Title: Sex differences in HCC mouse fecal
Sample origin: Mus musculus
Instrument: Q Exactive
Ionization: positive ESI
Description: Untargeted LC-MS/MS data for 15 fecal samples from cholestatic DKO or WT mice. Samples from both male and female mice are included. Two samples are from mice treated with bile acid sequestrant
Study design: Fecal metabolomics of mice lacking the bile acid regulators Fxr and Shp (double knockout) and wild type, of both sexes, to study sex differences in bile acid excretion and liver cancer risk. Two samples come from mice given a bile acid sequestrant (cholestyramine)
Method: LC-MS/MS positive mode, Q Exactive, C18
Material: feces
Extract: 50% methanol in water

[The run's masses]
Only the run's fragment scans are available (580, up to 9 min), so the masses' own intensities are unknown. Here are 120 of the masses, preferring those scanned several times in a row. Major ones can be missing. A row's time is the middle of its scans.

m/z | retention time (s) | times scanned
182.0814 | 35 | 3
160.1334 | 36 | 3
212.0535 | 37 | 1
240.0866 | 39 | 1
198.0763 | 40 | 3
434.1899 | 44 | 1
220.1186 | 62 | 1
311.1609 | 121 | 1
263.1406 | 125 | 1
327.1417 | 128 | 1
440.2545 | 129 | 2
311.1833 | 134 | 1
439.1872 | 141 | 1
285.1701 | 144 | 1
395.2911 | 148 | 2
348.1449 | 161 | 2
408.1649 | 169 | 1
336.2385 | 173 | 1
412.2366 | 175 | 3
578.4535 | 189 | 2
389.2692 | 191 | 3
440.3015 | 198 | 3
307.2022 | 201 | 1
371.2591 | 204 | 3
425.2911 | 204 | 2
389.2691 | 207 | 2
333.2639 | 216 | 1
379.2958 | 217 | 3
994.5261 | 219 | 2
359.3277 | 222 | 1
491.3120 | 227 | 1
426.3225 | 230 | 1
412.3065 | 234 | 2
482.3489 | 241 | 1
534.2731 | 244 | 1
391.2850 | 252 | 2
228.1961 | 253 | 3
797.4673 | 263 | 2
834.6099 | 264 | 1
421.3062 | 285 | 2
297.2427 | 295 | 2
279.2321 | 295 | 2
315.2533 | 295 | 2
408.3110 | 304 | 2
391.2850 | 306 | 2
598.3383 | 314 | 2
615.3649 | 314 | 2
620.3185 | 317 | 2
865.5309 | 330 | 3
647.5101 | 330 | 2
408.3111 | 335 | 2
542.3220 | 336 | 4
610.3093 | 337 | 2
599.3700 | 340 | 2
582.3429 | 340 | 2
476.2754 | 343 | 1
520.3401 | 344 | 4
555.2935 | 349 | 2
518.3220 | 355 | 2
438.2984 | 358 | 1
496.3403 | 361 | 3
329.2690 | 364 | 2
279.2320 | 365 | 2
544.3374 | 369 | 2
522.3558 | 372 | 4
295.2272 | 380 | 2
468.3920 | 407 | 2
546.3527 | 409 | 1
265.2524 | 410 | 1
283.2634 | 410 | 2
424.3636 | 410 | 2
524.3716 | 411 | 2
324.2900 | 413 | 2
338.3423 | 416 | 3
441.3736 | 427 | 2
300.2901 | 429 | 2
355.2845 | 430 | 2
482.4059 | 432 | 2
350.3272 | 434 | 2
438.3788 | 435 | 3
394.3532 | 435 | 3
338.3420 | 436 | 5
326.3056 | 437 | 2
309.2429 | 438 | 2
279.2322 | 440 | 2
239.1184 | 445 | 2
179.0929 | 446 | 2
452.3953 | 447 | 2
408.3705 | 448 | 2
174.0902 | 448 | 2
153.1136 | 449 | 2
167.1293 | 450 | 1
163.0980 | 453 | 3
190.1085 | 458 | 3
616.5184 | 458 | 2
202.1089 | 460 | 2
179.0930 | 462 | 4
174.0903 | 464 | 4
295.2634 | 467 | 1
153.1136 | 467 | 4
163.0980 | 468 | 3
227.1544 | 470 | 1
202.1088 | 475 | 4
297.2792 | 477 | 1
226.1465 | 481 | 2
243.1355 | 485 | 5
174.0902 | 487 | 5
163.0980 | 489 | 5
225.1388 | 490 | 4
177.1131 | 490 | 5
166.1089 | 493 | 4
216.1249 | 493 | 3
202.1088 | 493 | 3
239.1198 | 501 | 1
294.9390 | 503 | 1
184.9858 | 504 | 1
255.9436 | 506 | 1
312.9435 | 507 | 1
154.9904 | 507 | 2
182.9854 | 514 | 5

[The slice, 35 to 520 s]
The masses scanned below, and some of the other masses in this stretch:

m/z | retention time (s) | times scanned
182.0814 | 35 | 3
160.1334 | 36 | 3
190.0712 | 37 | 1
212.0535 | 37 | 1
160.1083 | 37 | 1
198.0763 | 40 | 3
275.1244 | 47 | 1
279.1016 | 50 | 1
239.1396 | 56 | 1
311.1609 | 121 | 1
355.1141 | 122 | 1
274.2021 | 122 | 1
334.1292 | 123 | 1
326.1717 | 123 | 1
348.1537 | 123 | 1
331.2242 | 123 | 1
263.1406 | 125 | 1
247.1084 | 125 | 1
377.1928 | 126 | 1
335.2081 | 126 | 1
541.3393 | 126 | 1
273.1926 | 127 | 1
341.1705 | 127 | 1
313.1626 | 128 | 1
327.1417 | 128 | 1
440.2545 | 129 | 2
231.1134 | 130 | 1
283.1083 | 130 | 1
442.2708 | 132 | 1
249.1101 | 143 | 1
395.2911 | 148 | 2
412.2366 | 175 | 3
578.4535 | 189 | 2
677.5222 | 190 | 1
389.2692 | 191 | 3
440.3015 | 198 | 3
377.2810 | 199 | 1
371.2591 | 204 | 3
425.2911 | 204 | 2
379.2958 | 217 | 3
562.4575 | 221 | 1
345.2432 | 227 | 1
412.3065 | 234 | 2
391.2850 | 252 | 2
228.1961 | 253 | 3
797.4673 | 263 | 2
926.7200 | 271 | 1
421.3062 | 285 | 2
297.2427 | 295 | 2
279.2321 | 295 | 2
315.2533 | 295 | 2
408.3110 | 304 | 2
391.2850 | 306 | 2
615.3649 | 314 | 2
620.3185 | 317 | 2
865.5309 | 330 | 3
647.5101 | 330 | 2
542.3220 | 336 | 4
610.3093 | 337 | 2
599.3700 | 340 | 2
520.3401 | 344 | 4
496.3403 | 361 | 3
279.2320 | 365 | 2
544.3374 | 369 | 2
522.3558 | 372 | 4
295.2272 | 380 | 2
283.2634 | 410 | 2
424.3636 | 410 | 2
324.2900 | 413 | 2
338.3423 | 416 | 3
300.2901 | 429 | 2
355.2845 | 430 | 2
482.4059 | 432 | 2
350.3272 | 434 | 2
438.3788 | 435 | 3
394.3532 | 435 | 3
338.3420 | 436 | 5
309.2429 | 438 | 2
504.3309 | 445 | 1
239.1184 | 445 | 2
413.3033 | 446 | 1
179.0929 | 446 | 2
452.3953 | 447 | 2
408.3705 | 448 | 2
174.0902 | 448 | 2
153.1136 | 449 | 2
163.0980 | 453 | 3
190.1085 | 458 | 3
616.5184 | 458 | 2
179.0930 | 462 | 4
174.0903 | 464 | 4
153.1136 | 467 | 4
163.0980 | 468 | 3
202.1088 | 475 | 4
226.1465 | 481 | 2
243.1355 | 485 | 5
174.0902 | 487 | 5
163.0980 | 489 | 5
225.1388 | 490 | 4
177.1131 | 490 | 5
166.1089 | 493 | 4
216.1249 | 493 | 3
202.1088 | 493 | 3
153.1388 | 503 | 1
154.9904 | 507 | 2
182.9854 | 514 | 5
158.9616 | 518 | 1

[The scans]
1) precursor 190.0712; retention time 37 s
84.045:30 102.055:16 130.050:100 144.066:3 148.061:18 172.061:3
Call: [M+H]+ of N-acetyl-dl-glutamic acid (C7H11NO5); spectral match. CC(=O)NC(CCC(=O)O)C(=O)O.
Assigned peaks:
172.061 C7H10NO4+ (loss of H2O)
148.061 C5H10NO4+ (loss of C2H2O)
144.066 C6H10NO3+ (loss of CH2O2)
130.050 C5H8NO3+ (*CC(NC(C)=O)C(=O)O)
102.055 C4H8NO2+ (loss of C3H4O3)
84.045 C4H6NO+

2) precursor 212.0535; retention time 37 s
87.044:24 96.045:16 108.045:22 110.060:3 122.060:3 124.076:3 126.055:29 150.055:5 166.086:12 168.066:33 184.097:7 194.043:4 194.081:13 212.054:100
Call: Elutes with scan 1, and the two masses fit one molecule, C7H11NO5, as [M+H]+ there and [M+Na]+ here. The ion is then C7H11NNaO5+.
Assigned peaks:
212.054 C7H11NNaO5+ precursor
194.043 C7H9NNaO4+ (loss of H2O)
126.055 C6H8NO2+ (loss of CH3NaO3)
110.060 C6H8NO+
108.045 C6H6NO+
96.045 C5H6NO+
87.044 C4H7O2+

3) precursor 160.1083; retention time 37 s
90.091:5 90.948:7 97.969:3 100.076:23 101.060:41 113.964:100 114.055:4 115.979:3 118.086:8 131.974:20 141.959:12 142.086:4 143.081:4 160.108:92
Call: Likely formula C6H13N3O2 ([M+H]+, ion C6H14N3O2+).

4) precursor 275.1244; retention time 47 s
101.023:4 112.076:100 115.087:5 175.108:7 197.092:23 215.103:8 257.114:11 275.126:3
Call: Likely formula C11H18N2O6 ([M+H]+, ion C11H19N2O6+). (p = 0.99).
Structure candidates for C11H18N2O6 [M+H]+, most likely first:
CC(=O)NCCCC(NC(=O)CCC(=O)O)C(=O)O (in silico), p=0.16
CC(=O)NC(CCCNC(=O)CCC(=O)O)C(=O)O (in silico), p=0.05
not listed, p=0.79
Assigned peaks:
275.126 C11H19N2O6+ precursor
257.114 C11H17N2O5+ (loss of H2O)
215.103 C9H15N2O4+ (loss of C2H4O2)
197.092 C9H13N2O3+ (loss of C2H6O3)
175.108 C7H15N2O3+
115.087 C5H11N2O+
112.076 C6H10NO+

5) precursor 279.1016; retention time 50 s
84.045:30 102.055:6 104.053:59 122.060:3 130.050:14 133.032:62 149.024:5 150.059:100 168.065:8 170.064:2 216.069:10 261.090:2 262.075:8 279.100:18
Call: C10H18N2O5S, seen as [M+H]+. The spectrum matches gamma-Glutamylmethionine, CSCCC(NC(=O)CCC(N)C(=O)O)C(=O)O (MSI level 2). Isomers are not excluded.
Assigned peaks:
279.100 C10H19N2O5S+ precursor
262.075 C10H16NO5S+ (loss of NH3)
261.090 C10H17N2O4S+ (loss of H2O)
216.069 C9H14NO3S+ (loss of CH5NO2)
170.064 C8H12NOS+
168.065 C8H10NO3+
150.059 C5H12NO2S+ (*NC(CCSC)C(=O)O)
133.032 C5H9O2S+ (*C(CCSC)C(=O)O)
130.050 C5H8NO3+ (*C(=O)CCC(N)C(=O)O)
122.060 C7H8NO+
104.053 C4H10NS+
102.055 C4H8NO2+ (*CCC(N)C(=O)O)
84.045 C4H6NO+

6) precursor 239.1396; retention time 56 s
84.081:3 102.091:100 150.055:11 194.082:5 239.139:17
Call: Likely formula C12H18N2O3 ([M+H]+, ion C12H19N2O3+). (p = 0.98).
Structure candidates for C12H18N2O3 [M+H]+, most likely first:
1-(1,3-benzodioxol-5-ylamino)-3-(dimethylamino)propan-2-ol, CN(C)CC(O)CNc1ccc2c(c1)OCO2, p=0.44
not listed, p=0.56
Assigned peaks:
239.139 C12H19N2O3+ precursor
194.082 C10H12NO3+ (loss of C2H7N)
150.055 C8H8NO2+ (loss of C4H11NO)
102.091 C5H12NO+

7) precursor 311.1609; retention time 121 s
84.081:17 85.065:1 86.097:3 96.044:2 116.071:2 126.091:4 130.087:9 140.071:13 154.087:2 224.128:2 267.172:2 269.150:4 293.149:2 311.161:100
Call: Likely formula C15H22N2O5 ([M+H]+, ion C15H23N2O5+). (p = 0.95). Likely class: Carboxylic acids and derivatives.
Structure candidates for C15H22N2O5 [M+H]+, most likely first:
COc1cn(CCCCC(NC(C)=O)C(=O)O)c(C)cc1=O (in silico), p=0.07
CCc1c(O)c(=O)ccn1CCCCC(NC(C)=O)C(=O)O (in silico), p=0.03
not listed, p=0.90
Assigned peaks:
311.161 C15H23N2O5+ precursor
293.149 C15H21N2O4+ (loss of H2O)
269.150 C13H21N2O4+ (loss of C2H2O)
267.172 C14H23N2O3+ (loss of CO2)
224.128 C12H18NO3+ (loss of C3H5NO2)
154.087 C8H12NO2+
140.071 C7H10NO2+
130.087 C6H12NO2+
126.091 C7H12NO+
116.071 C5H10NO2+
96.044 C5H6NO+
86.097 C5H12N+
85.065 C5H9O+
84.081 C5H10N+

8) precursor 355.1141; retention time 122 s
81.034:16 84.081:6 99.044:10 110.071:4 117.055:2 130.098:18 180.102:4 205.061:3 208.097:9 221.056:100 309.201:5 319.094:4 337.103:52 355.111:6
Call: Likely formula C15H18N2O8 ([M+H]+, ion C15H19N2O8+). (p = 0.93).
Assigned peaks:
355.111 C15H19N2O8+ precursor
337.103 C15H17N2O7+ (loss of H2O)
319.094 C15H15N2O6+ (loss of 2 H2O)
221.056 C10H9N2O4+
208.097 C11H14NO3+
99.044 C5H7O2+
84.081 C5H10N+
81.034 C5H5O+

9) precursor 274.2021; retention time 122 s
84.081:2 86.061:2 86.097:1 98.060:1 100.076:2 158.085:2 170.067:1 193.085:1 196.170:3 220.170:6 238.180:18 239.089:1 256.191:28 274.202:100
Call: Likely formula C14H27NO4 ([M+H]+, ion C14H28NO4+). (p = 0.88).
Assigned peaks:
274.202 C14H28NO4+ precursor
256.191 C14H26NO3+ (loss of H2O)
238.180 C14H24NO2+ (loss of 2 H2O)
220.170 C14H22NO+ (loss of 3 H2O)
196.170 C12H22NO+ (loss of C2H6O3)
100.076 C5H10NO+
98.060 C5H8NO+
86.097 C5H12N+
86.061 C4H8NO+
84.081 C5H10N+

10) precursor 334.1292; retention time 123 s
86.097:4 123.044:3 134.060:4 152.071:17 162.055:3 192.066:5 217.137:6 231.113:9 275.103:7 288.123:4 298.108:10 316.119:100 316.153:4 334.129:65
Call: Ion formula C17H20NO6+; adduct and structure open. (p = 0.98).
Assigned peaks:
334.129 C17H20NO6+ precursor
316.119 C17H18NO5+ (loss of H2O)
298.108 C17H16NO4+ (loss of 2 H2O)
288.123 C16H18NO4+ (loss of CH2O2)
192.066 C10H10NO3+
152.071 C8H10NO2+
86.097 C5H12N+

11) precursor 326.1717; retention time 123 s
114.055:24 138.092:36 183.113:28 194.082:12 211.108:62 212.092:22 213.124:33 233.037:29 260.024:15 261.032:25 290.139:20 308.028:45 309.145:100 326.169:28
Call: Likely formula C15H23N3O5 ([M+H]+, ion C15H24N3O5+). (p = 0.95).
Assigned peaks:
326.169 C15H24N3O5+ precursor
309.145 C15H21N2O5+ (loss of NH3)
213.124 C10H17N2O3+
212.092 C10H14NO4+
211.108 C10H15N2O3+
194.082 C10H12NO3+
183.113 C9H15N2O2+
138.092 C8H12NO+
114.055 C5H8NO2+

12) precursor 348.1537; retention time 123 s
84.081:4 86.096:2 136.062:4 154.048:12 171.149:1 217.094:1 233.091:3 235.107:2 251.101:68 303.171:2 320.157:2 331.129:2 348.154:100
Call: Comes out with scan 11, and the two masses fit one molecule, C15H23N3O5, as [M+H]+ there and [M+Na]+ here. That would make the ion C15H23N3NaO5+.
Structure candidates for C15H23N3O5 [M+Na]+, most likely first:
O=C(O)C1CCCN1C(=O)C1CCCN1C(=O)C1CC(O)CN1, p=0.20
CC(=O)NC(C)C(=O)N1CCCC1C(=O)N1CCCC1C(=O)O (in silico), p=0.09
not listed, p=0.71
Assigned peaks:
348.154 C15H23N3NaO5+ precursor
251.101 C10H16N2NaO4+ (loss of C5H7NO)
154.048 C5H9NNaO3+
84.081 C5H10N+

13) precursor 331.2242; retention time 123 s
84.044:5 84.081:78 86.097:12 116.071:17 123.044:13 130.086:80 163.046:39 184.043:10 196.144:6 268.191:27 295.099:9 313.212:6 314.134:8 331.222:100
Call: Likely formula C16H30N2O5 ([M+H]+, ion C16H31N2O5+). (p = 0.93).
Structure candidates for C16H30N2O5 [M+H]+, most likely first:
NCCCCC(NC(=O)CCCCCCCCC(=O)O)C(=O)O (in silico), p=0.09
NC(CCCCNC(=O)CCCCCCCCC(=O)O)C(=O)O (in silico), p=0.06
not listed, p=0.85
Assigned peaks:
331.222 C16H31N2O5+ precursor
313.212 C16H29N2O4+ (loss of H2O)
268.191 C15H26NO3+ (loss of CH5NO2)
130.086 C6H12NO2+
123.044 C7H7O2+
116.071 C5H10NO2+
86.097 C5H12N+
84.081 C5H10N+
84.044 C4H6NO+

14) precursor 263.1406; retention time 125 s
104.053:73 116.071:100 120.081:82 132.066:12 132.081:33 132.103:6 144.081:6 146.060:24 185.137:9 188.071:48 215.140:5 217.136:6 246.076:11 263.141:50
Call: Small ions: 144.081 C10H10N+, 132.081 C9H10N+, 132.066 C5H10NO3+, 120.081 C8H10N+, 116.071 C5H10NO2+. No formula scored well. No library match.

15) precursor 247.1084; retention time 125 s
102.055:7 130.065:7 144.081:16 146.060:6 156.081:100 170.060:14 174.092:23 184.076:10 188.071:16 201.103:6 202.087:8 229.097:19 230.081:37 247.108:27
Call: Likely formula C13H14N2O3 ([M+H]+, ion C13H15N2O3+). (p = 0.94).
Structure candidates for C13H14N2O3 [M+H]+, most likely first:
O=C(O)C1Cc2c([nH]c3ccccc23)C(CO)N1, p=0.43
2-amino-5-(1H-indol-3-yl)-4-oxopentanoic acid, NC(CC(=O)Cc1c[nH]c2ccccc12)C(=O)O, p=0.04
not listed, p=0.53
Assigned peaks:
247.108 C13H15N2O3+ precursor
230.081 C13H12NO3+ (loss of NH3)
229.097 C13H13N2O2+ (loss of H2O)
202.087 C12H12NO2+ (loss of CH3NO)
201.103 C12H13N2O+ (loss of CH2O2)
188.071 C11H10NO2+ (loss of C2H5NO)
184.076 C12H10NO+ (loss of CH5NO2)
174.092 C11H12NO+ (loss of C2H3NO2)
170.060 C11H8NO+ (loss of C2H7NO2)
156.081 C11H10N+ (loss of C2H5NO3)
146.060 C9H8NO+
144.081 C10H10N+
130.065 C9H8N+
102.055 C4H8NO2+

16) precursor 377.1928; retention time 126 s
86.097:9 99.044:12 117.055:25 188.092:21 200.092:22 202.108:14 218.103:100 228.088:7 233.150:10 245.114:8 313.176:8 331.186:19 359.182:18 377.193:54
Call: Likely formula C16H28N2O8 ([M+H]+, ion C16H29N2O8+). (p = 0.97).
Assigned peaks:
377.193 C16H29N2O8+ precursor
359.182 C16H27N2O7+ (loss of H2O)
331.186 C15H27N2O6+ (loss of CH2O2)
313.176 C15H25N2O5+ (loss of CH2O2 + H2O)
245.114 C10H17N2O5+
233.150 C10H21N2O4+
228.088 C10H14NO5+
218.103 C9H16NO5+
202.108 C9H16NO4+
200.092 C9H14NO4+
188.092 C8H14NO4+
117.055 C5H9O3+
99.044 C5H7O2+
86.097 C5H12N+

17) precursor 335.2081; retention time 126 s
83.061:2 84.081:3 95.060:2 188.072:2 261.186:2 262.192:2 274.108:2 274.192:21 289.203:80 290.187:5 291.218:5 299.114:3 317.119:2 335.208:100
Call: Precursor loses CH2O2 to 289.203. Ranked ion formulas (unconfirmed): C17H27N4O3+ 0.85. If right, neutral C17H26N4O3, [M+H]+. If C17H27N4O3+: peaks explained: 291.218 C16H27N4O+, 290.187 C16H24N3O2+, 289.203 C16H25N4O+, 274.192 C16H24N3O+. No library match.

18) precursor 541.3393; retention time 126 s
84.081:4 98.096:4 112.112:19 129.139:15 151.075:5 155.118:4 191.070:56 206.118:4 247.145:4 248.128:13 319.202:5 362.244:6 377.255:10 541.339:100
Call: Likely formula C30H44N4O5 ([M+H]+, ion C30H45N4O5+). (p = 0.90).
Assigned peaks:
541.339 C30H45N4O5+ precursor
377.255 C20H33N4O3+
362.244 C20H32N3O3+
319.202 C18H27N2O3+
248.128 C14H18NO3+
247.145 C14H19N2O2+
206.118 C12H16NO2+
191.070 C11H11O3+
155.118 C8H15N2O+
151.075 C9H11O2+
129.139 C7H17N2+
112.112 C7H14N+
98.096 C6H12N+
84.081 C5H10N+

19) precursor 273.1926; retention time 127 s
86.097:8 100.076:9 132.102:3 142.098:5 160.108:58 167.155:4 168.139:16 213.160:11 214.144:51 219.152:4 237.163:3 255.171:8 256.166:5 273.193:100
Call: Likely formula C12H24N4O3 ([M+H]+, ion C12H25N4O3+). (p = 0.95). Likely class: Carboxylic acids and derivatives.
Structure candidates for C12H24N4O3 [M+H]+, most likely first:
CCC(C)C(NC(=O)CCCCNC(=N)N)C(=O)O (in silico), p=0.18
CC(C)CC(NC(=O)CCCCNC(=N)N)C(=O)O (in silico), p=0.04
not listed, p=0.78
Assigned peaks:
273.193 C12H25N4O3+ precursor
256.166 C12H22N3O3+ (loss of NH3)
214.144 C11H20NO3+ (loss of CH5N3)
213.160 C11H21N2O2+ (loss of CH4N2O)
168.139 C10H18NO+
167.155 C10H19N2+
160.108 C6H14N3O2+
142.098 C6H12N3O+
132.102 C6H14NO2+
100.076 C5H10NO+
86.097 C5H12N+

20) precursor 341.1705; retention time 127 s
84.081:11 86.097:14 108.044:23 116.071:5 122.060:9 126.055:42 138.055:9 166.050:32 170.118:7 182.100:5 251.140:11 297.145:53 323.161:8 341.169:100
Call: Best ion formula, uncertain: C16H25N2O6+. A better scan would help confirm this. (p = 0.78).
Assigned peaks:
341.169 C16H25N2O6+ precursor
323.161 C16H23N2O5+ (loss of H2O)
297.145 C14H21N2O5+ (loss of C2H4O)
251.140 C13H19N2O3+ (loss of C3H6O3)
170.118 C9H16NO2+
166.050 C8H8NO3+
138.055 C7H8NO2+
126.055 C6H8NO2+
122.060 C7H8NO+
116.071 C5H10NO2+
108.044 C6H6NO+
86.097 C5H12N+
84.081 C5H10N+

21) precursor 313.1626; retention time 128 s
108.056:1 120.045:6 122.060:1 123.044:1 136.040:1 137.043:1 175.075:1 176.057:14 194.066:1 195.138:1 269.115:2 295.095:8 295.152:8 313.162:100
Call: Precursor loses H2O to 295.152. Small ions: 122.060 C7H8NO+, 108.056 C5H6N3+. No formula scored well. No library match.

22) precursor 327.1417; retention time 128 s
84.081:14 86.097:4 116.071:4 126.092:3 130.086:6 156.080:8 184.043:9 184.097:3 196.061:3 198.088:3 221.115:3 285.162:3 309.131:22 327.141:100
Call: Precursor loses H2O to 309.131. Small ions: 156.080 C11H10N+, 130.086 C6H12NO2+, 126.092 C7H12NO+, 116.071 C5H10NO2+, 86.097 C5H12N+, 84.081 C5H10N+. No formula scored well. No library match.

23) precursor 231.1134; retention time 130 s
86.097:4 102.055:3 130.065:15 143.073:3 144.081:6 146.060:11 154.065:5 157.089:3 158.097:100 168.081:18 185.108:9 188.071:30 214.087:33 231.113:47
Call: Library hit: Tetrahydroharman-3-carboxylic acid; C13H14N2O2; [M+H]+; CC1NC(C(=O)O)Cc2c1[nH]c1ccccc21. No standard was run, so an isomer is possible.
Assigned peaks:
231.113 C13H15N2O2+ precursor
214.087 C13H12NO2+ (loss of NH3)
188.071 C11H10NO2+ (loss of C2H5N)
185.108 C12H13N2+ (loss of CH2O2)
168.081 C12H10N+ (loss of CH5NO2)
158.097 C11H12N+ (loss of C2H3NO2)
154.065 C11H8N+ (loss of C2H7NO2)
146.060 C9H8NO+ (loss of C4H7NO)
144.081 C10H10N+ (loss of C3H5NO2)
130.065 C9H8N+ indolylmethyl (quinolinium)
102.055 C4H8NO2+

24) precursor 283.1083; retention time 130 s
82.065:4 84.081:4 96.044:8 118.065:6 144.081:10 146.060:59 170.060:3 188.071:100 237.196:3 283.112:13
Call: Ion formula C16H15N2O3+; adduct and structure open. (p = 0.94).
Structure candidates for C16H15N2O3 [M]+, most likely first:
O=C(O)C(Cc1c[nH]c2ccccc12)[n+]1cccc(O)c1 (in silico), p=0.23
not listed, p=0.77
Assigned peaks:
188.071 C11H10NO2+ (loss of C5H5NO)
146.060 C9H8NO+
144.081 C10H10N+
118.065 C8H8N+
96.044 C5H6NO+
82.065 C5H8N+

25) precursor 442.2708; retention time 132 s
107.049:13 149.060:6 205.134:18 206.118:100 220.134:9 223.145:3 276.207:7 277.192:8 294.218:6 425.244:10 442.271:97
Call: Likely formula C25H35N3O4 ([M+H]+, ion C25H36N3O4+). (p = 0.87).
Structure candidates for C25H35N3O4 [M+H]+, most likely first:
NCCCCN(CCCNC(=O)CCc1ccc(O)cc1)C(=O)CCc1ccc(O)cc1 (in silico), p=0.11
O=C(CCc1ccc(O)cc1)NCCCCNCCCNC(=O)CCc1ccc(O)cc1 (in silico), p=0.05
not listed, p=0.84
Assigned peaks:
442.271 C25H36N3O4+ precursor
425.244 C25H33N2O4+ (loss of NH3)
294.218 C16H28N3O2+
277.192 C16H25N2O2+
276.207 C16H26N3O+
220.134 C13H18NO2+
206.118 C12H16NO2+
205.134 C12H17N2O+
149.060 C9H9O2+
107.049 C7H7O+

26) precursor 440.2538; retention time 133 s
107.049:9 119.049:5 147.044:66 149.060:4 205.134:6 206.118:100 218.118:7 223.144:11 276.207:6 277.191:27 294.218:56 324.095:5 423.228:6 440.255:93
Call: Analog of Dicoumaroyl Spermidine (O=C(C=Cc1ccc(O)cc1)NCCCCNCCCNC(=O)C=Cc1ccc(O)cc1); mass difference +2.0157, +H2. (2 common, 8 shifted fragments) That gives C25H33N3O4 ([M+H]+). The formula is firmer than the structure.
Assigned peaks:
440.255 C25H34N3O4+ precursor
423.228 C25H31N2O4+ (loss of NH3)
294.218 C16H28N3O2+
277.191 C16H25N2O2+
276.207 C16H26N3O+
223.144 C12H19N2O2+
206.118 C12H16NO2+
205.134 C12H17N2O+
149.060 C9H9O2+
147.044 C9H7O2+
119.049 C8H7O+

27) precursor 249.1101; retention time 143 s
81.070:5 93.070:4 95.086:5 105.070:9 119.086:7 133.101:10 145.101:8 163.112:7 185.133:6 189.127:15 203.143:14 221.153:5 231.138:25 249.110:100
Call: Likely formula C12H18O4 ([M+Na]+, ion C12H18NaO4+). This ion alone may not settle the call. (p = 0.77).
Assigned peaks:
249.110 C12H18NaO4+ precursor
163.112 C11H15O+ (loss of CH3NaO3)
145.101 C11H13+
133.101 C10H13+
119.086 C9H11+
105.070 C8H9+
95.086 C7H11+
93.070 C7H9+
81.070 C6H9+

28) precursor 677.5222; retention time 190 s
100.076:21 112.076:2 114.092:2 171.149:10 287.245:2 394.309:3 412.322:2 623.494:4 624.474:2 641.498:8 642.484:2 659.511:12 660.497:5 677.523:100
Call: Best ion formula, uncertain: C38H69N4O6+. (p = 0.77).
Assigned peaks:
677.523 C38H69N4O6+ precursor
660.497 C38H66N3O6+ (loss of NH3)
659.511 C38H67N4O5+ (loss of H2O)
642.484 C38H64N3O5+ (loss of H2O + NH3)
624.474 C38H62N3O4+ (loss of 2 H2O + NH3)
412.322 C27H42NO2+
394.309 C24H42O4+•
287.245 C14H31N4O2+
171.149 C9H19N2O+
114.092 C6H12NO+
112.076 C6H10NO+
100.076 C5H10NO+

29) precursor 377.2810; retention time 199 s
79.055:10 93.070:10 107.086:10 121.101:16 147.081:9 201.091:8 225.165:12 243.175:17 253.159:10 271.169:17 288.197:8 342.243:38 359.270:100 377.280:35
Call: Likely formula C22H36N2O3 ([M+H]+, ion C22H37N2O3+). (p = 0.74).
Assigned peaks:
377.280 C22H37N2O3+ precursor
359.270 C22H35N2O2+ (loss of H2O)
342.243 C22H32NO2+ (loss of H2O + NH3)
288.197 C18H26NO2+ (loss of C4H11NO)
243.175 C17H23O+
201.091 C13H13O2+
147.081 C10H11O+
121.101 C9H13+
107.086 C8H11+
93.070 C7H9+
79.055 C6H7+

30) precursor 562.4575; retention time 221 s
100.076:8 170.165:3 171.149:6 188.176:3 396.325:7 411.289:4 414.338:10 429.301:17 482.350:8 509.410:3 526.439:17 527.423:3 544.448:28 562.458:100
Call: Likely formula C33H59N3O4 ([M+H]+, ion C33H60N3O4+). (p = 0.89). Likely class: Steroids and steroid derivatives.
Assigned peaks:
562.458 C33H60N3O4+ precursor
544.448 C33H58N3O3+ (loss of H2O)
527.423 C33H55N2O3+ (loss of H2O + NH3)
526.439 C33H56N3O2+ (loss of 2 H2O)
509.410 C33H53N2O2+ (loss of 2 H2O + NH3)
414.338 C27H44NO2+
188.176 C9H22N3O+
171.149 C9H19N2O+
170.165 C9H20N3+
100.076 C5H10NO+

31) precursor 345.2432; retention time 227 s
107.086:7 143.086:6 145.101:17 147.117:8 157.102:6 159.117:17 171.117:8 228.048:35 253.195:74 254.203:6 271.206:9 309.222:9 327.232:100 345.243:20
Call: Likely formula C22H36O5 ([M+H-2H2O]+, ion C22H33O3+). (p = 0.80).
Structure candidates for C22H36O5 [M+H-2H2O]+, most likely first:
Bisnorcholic acid, CC(C(=O)O)C1CCC2C3C(O)CC4CC(O)CCC4(C)C3CC(O)C12C, p=0.22
Dinoravicholic acid, CC(C(=O)O)C1C(O)CC2C3C(O)CC4CC(O)CCC4(C)C3CCC21C, p=0.06
not listed, p=0.72
Assigned peaks:
345.243 C22H33O3+ precursor
327.232 C22H31O2+ (loss of H2O)
309.222 C22H29O+ (loss of 2 H2O)
271.206 C19H27O+ (loss of C3H6O2)
253.195 C19H25+ (loss of C3H8O3)
171.117 C13H15+
159.117 C12H15+
157.102 C12H13+
147.117 C11H15+
145.101 C11H13+
143.086 C11H11+
107.086 C8H11+

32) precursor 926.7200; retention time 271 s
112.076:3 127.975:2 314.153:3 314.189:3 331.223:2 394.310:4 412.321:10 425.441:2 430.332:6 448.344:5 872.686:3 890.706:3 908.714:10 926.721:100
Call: Precursor loses 3 H2O to 872.686. Small ions: 112.076 C6H10NO+. No formula scored well. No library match.

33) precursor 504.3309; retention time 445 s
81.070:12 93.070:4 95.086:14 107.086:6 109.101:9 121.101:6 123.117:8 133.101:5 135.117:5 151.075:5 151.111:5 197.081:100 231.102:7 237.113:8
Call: Likely formula C29H42O6 ([M+NH4]+, ion C29H46NO6+). (p = 0.88).
Assigned peaks:
237.113 C13H17O4+
231.102 C14H15O3+
197.081 C10H13O4+
151.111 C10H15O+
151.075 C9H11O2+
135.117 C10H15+
133.101 C10H13+
123.117 C9H15+
121.101 C9H13+
109.101 C8H13+
107.086 C8H11+
95.086 C7H11+
93.070 C7H9+
81.070 C6H9+

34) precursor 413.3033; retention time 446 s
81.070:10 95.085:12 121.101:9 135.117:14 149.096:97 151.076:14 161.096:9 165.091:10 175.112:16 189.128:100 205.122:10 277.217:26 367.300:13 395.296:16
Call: Ranked ion formulas (unconfirmed): C25H42NaO3+ 0.55. If right, neutral C25H42O3, [M+Na]+. If C25H42NaO3+: assigned product ions: 277.217 C18H29O2+, 205.122 C13H17O2+, 189.128 C13H17O+, 175.112 C12H15O+, 165.091 C10H13O2+, 161.096 C11H13O+, 151.076 C9H11O2+, 149.096 C10H13O+, 135.117 C10H15+, 121.101 C9H13+, 95.085 C7H11+, 81.070 C6H9+. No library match.

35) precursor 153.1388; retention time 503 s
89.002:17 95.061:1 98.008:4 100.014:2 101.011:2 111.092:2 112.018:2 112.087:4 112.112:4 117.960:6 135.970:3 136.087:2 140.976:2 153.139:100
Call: Best ion formula, uncertain: C9H17N2+. The call may need more than this one scan.

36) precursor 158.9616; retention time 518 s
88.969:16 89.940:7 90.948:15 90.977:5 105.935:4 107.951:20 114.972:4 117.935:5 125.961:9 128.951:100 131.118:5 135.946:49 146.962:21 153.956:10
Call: Likely salt cluster ion. (p = 0.80)

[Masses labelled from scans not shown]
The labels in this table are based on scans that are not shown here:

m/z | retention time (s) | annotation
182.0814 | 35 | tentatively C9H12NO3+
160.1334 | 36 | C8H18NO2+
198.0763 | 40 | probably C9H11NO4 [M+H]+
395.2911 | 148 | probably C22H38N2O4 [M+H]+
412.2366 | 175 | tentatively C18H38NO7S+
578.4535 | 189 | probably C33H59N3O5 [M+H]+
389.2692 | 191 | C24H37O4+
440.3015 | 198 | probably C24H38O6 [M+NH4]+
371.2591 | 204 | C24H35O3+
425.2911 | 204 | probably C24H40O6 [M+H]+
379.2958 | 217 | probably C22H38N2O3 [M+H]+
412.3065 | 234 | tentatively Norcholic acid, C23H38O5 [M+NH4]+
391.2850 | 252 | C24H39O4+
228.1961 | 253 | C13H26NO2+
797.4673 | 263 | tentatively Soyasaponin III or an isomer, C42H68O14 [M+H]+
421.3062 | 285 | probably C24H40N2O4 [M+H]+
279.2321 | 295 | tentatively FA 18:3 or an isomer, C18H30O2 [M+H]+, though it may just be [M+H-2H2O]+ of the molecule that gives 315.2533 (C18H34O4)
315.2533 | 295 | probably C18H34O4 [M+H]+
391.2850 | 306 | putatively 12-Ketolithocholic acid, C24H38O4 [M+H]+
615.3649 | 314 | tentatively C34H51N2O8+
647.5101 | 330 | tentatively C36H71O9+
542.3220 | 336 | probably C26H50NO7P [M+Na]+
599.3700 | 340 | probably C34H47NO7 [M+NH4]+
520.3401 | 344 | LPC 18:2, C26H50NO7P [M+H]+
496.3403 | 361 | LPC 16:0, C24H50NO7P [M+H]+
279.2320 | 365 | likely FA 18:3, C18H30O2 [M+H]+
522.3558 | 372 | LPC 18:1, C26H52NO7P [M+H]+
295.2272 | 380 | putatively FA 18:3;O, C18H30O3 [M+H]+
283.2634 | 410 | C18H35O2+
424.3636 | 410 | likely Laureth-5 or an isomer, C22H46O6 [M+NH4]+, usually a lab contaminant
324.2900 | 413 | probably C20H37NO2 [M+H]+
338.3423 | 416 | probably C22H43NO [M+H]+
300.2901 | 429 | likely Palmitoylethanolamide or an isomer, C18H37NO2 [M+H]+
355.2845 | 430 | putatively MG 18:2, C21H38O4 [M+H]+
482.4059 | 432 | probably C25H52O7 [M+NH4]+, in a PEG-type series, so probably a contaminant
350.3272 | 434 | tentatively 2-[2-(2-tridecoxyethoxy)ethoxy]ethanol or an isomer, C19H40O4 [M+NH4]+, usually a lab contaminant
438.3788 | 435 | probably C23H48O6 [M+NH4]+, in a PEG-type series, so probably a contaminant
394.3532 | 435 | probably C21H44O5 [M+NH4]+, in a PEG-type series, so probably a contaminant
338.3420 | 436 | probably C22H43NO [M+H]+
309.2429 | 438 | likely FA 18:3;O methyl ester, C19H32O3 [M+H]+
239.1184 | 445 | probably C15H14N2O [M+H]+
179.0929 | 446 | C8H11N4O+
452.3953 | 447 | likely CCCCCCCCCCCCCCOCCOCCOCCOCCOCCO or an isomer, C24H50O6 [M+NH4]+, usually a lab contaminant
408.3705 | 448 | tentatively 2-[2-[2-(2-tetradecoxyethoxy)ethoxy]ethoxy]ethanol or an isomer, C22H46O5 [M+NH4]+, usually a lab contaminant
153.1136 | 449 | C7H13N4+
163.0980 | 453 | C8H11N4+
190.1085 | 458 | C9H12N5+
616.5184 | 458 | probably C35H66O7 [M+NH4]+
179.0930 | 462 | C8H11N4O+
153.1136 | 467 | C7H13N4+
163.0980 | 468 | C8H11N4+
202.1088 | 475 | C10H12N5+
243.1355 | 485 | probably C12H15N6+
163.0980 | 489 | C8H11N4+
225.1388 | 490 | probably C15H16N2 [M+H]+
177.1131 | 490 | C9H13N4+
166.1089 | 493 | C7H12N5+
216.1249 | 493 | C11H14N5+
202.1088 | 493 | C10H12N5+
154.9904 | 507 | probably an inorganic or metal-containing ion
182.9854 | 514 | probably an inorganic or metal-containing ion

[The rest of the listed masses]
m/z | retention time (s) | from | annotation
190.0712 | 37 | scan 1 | putatively N-acetyl-dl-glutamic acid, C7H11NO5 [M+H]+
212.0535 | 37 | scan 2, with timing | probably [M+Na]+ of the molecule that gives 190.0712 (putatively N-acetyl-dl-glutamic acid)
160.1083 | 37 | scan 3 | probably C6H13N3O2 [M+H]+
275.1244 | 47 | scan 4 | probably C11H18N2O6 [M+H]+
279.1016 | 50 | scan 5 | putatively gamma-Glutamylmethionine, C10H18N2O5S [M+H]+
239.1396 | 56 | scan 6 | probably C12H18N2O3 [M+H]+
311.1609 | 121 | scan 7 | probably C15H22N2O5 [M+H]+
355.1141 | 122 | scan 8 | probably C15H18N2O8 [M+H]+
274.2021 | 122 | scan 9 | probably C14H27NO4 [M+H]+
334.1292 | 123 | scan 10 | C17H20NO6+
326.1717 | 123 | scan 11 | probably C15H23N3O5 [M+H]+
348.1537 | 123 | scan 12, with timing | probably [M+Na]+ of the molecule that gives 326.1717 (C15H23N3O5)
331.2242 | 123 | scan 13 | probably C16H30N2O5 [M+H]+
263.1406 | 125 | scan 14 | unknown
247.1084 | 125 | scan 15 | probably C13H14N2O3 [M+H]+
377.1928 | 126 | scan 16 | probably C16H28N2O8 [M+H]+
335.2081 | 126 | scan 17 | unknown
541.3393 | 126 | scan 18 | probably C30H44N4O5 [M+H]+
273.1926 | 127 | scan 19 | probably C12H24N4O3 [M+H]+
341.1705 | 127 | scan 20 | tentatively C16H25N2O6+
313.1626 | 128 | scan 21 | unknown
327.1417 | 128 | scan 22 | unknown
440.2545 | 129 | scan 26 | probably C25H33N3O4 [M+H]+
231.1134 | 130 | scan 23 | putatively Tetrahydroharman-3-carboxylic acid, C13H14N2O2 [M+H]+
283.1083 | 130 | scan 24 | C16H15N2O3+
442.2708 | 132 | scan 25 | probably C25H35N3O4 [M+H]+
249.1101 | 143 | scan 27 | probably C12H18O4 [M+Na]+
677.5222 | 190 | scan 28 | tentatively C38H69N4O6+
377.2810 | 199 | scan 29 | probably C22H36N2O3 [M+H]+
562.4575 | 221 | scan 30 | probably C33H59N3O4 [M+H]+
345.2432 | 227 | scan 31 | probably C22H36O5 [M+H-2H2O]+
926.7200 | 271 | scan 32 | unknown
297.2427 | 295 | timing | probably [M+H-H2O]+ of the molecule that gives 315.2533 (C18H34O4)
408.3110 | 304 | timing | probably [M+NH4]+ of the molecule that gives 391.2850 (putatively 12-Ketolithocholic acid)
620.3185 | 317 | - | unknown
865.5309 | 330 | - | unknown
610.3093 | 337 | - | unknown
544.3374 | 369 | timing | probably [M+Na]+ of the molecule that gives 522.3558 (LPC 18:1)
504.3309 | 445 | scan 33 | probably C29H42O6 [M+NH4]+
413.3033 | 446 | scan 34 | unknown
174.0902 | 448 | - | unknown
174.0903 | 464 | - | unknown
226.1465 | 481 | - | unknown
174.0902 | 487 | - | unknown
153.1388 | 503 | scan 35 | tentatively C9H17N2+
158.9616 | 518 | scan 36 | probably a salt cluster ion

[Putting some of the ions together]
- At 37 s, 2 masses probably come from one molecule, putatively N-acetyl-dl-glutamic acid (C7H11NO5): 190.0712 [M+H]+ and 212.0535 [M+Na]+.
- At 123 s, 2 masses probably come from one molecule, C15H23N3O5: 326.1717 [M+H]+ and 348.1537 [M+Na]+.
- At 295 s, 2 masses probably come from one molecule, C18H34O4: 315.2533 [M+H]+ and 297.2427 [M+H-H2O]+.
- At 306 s, 2 masses probably come from one molecule, putatively 12-Ketolithocholic acid (C24H38O4): 391.2850 [M+H]+ and 408.3110 [M+NH4]+.
- At 372 s, 2 masses probably come from one molecule, LPC 18:1 (C26H52NO7P): 522.3558 [M+H]+ and 544.3374 [M+Na]+.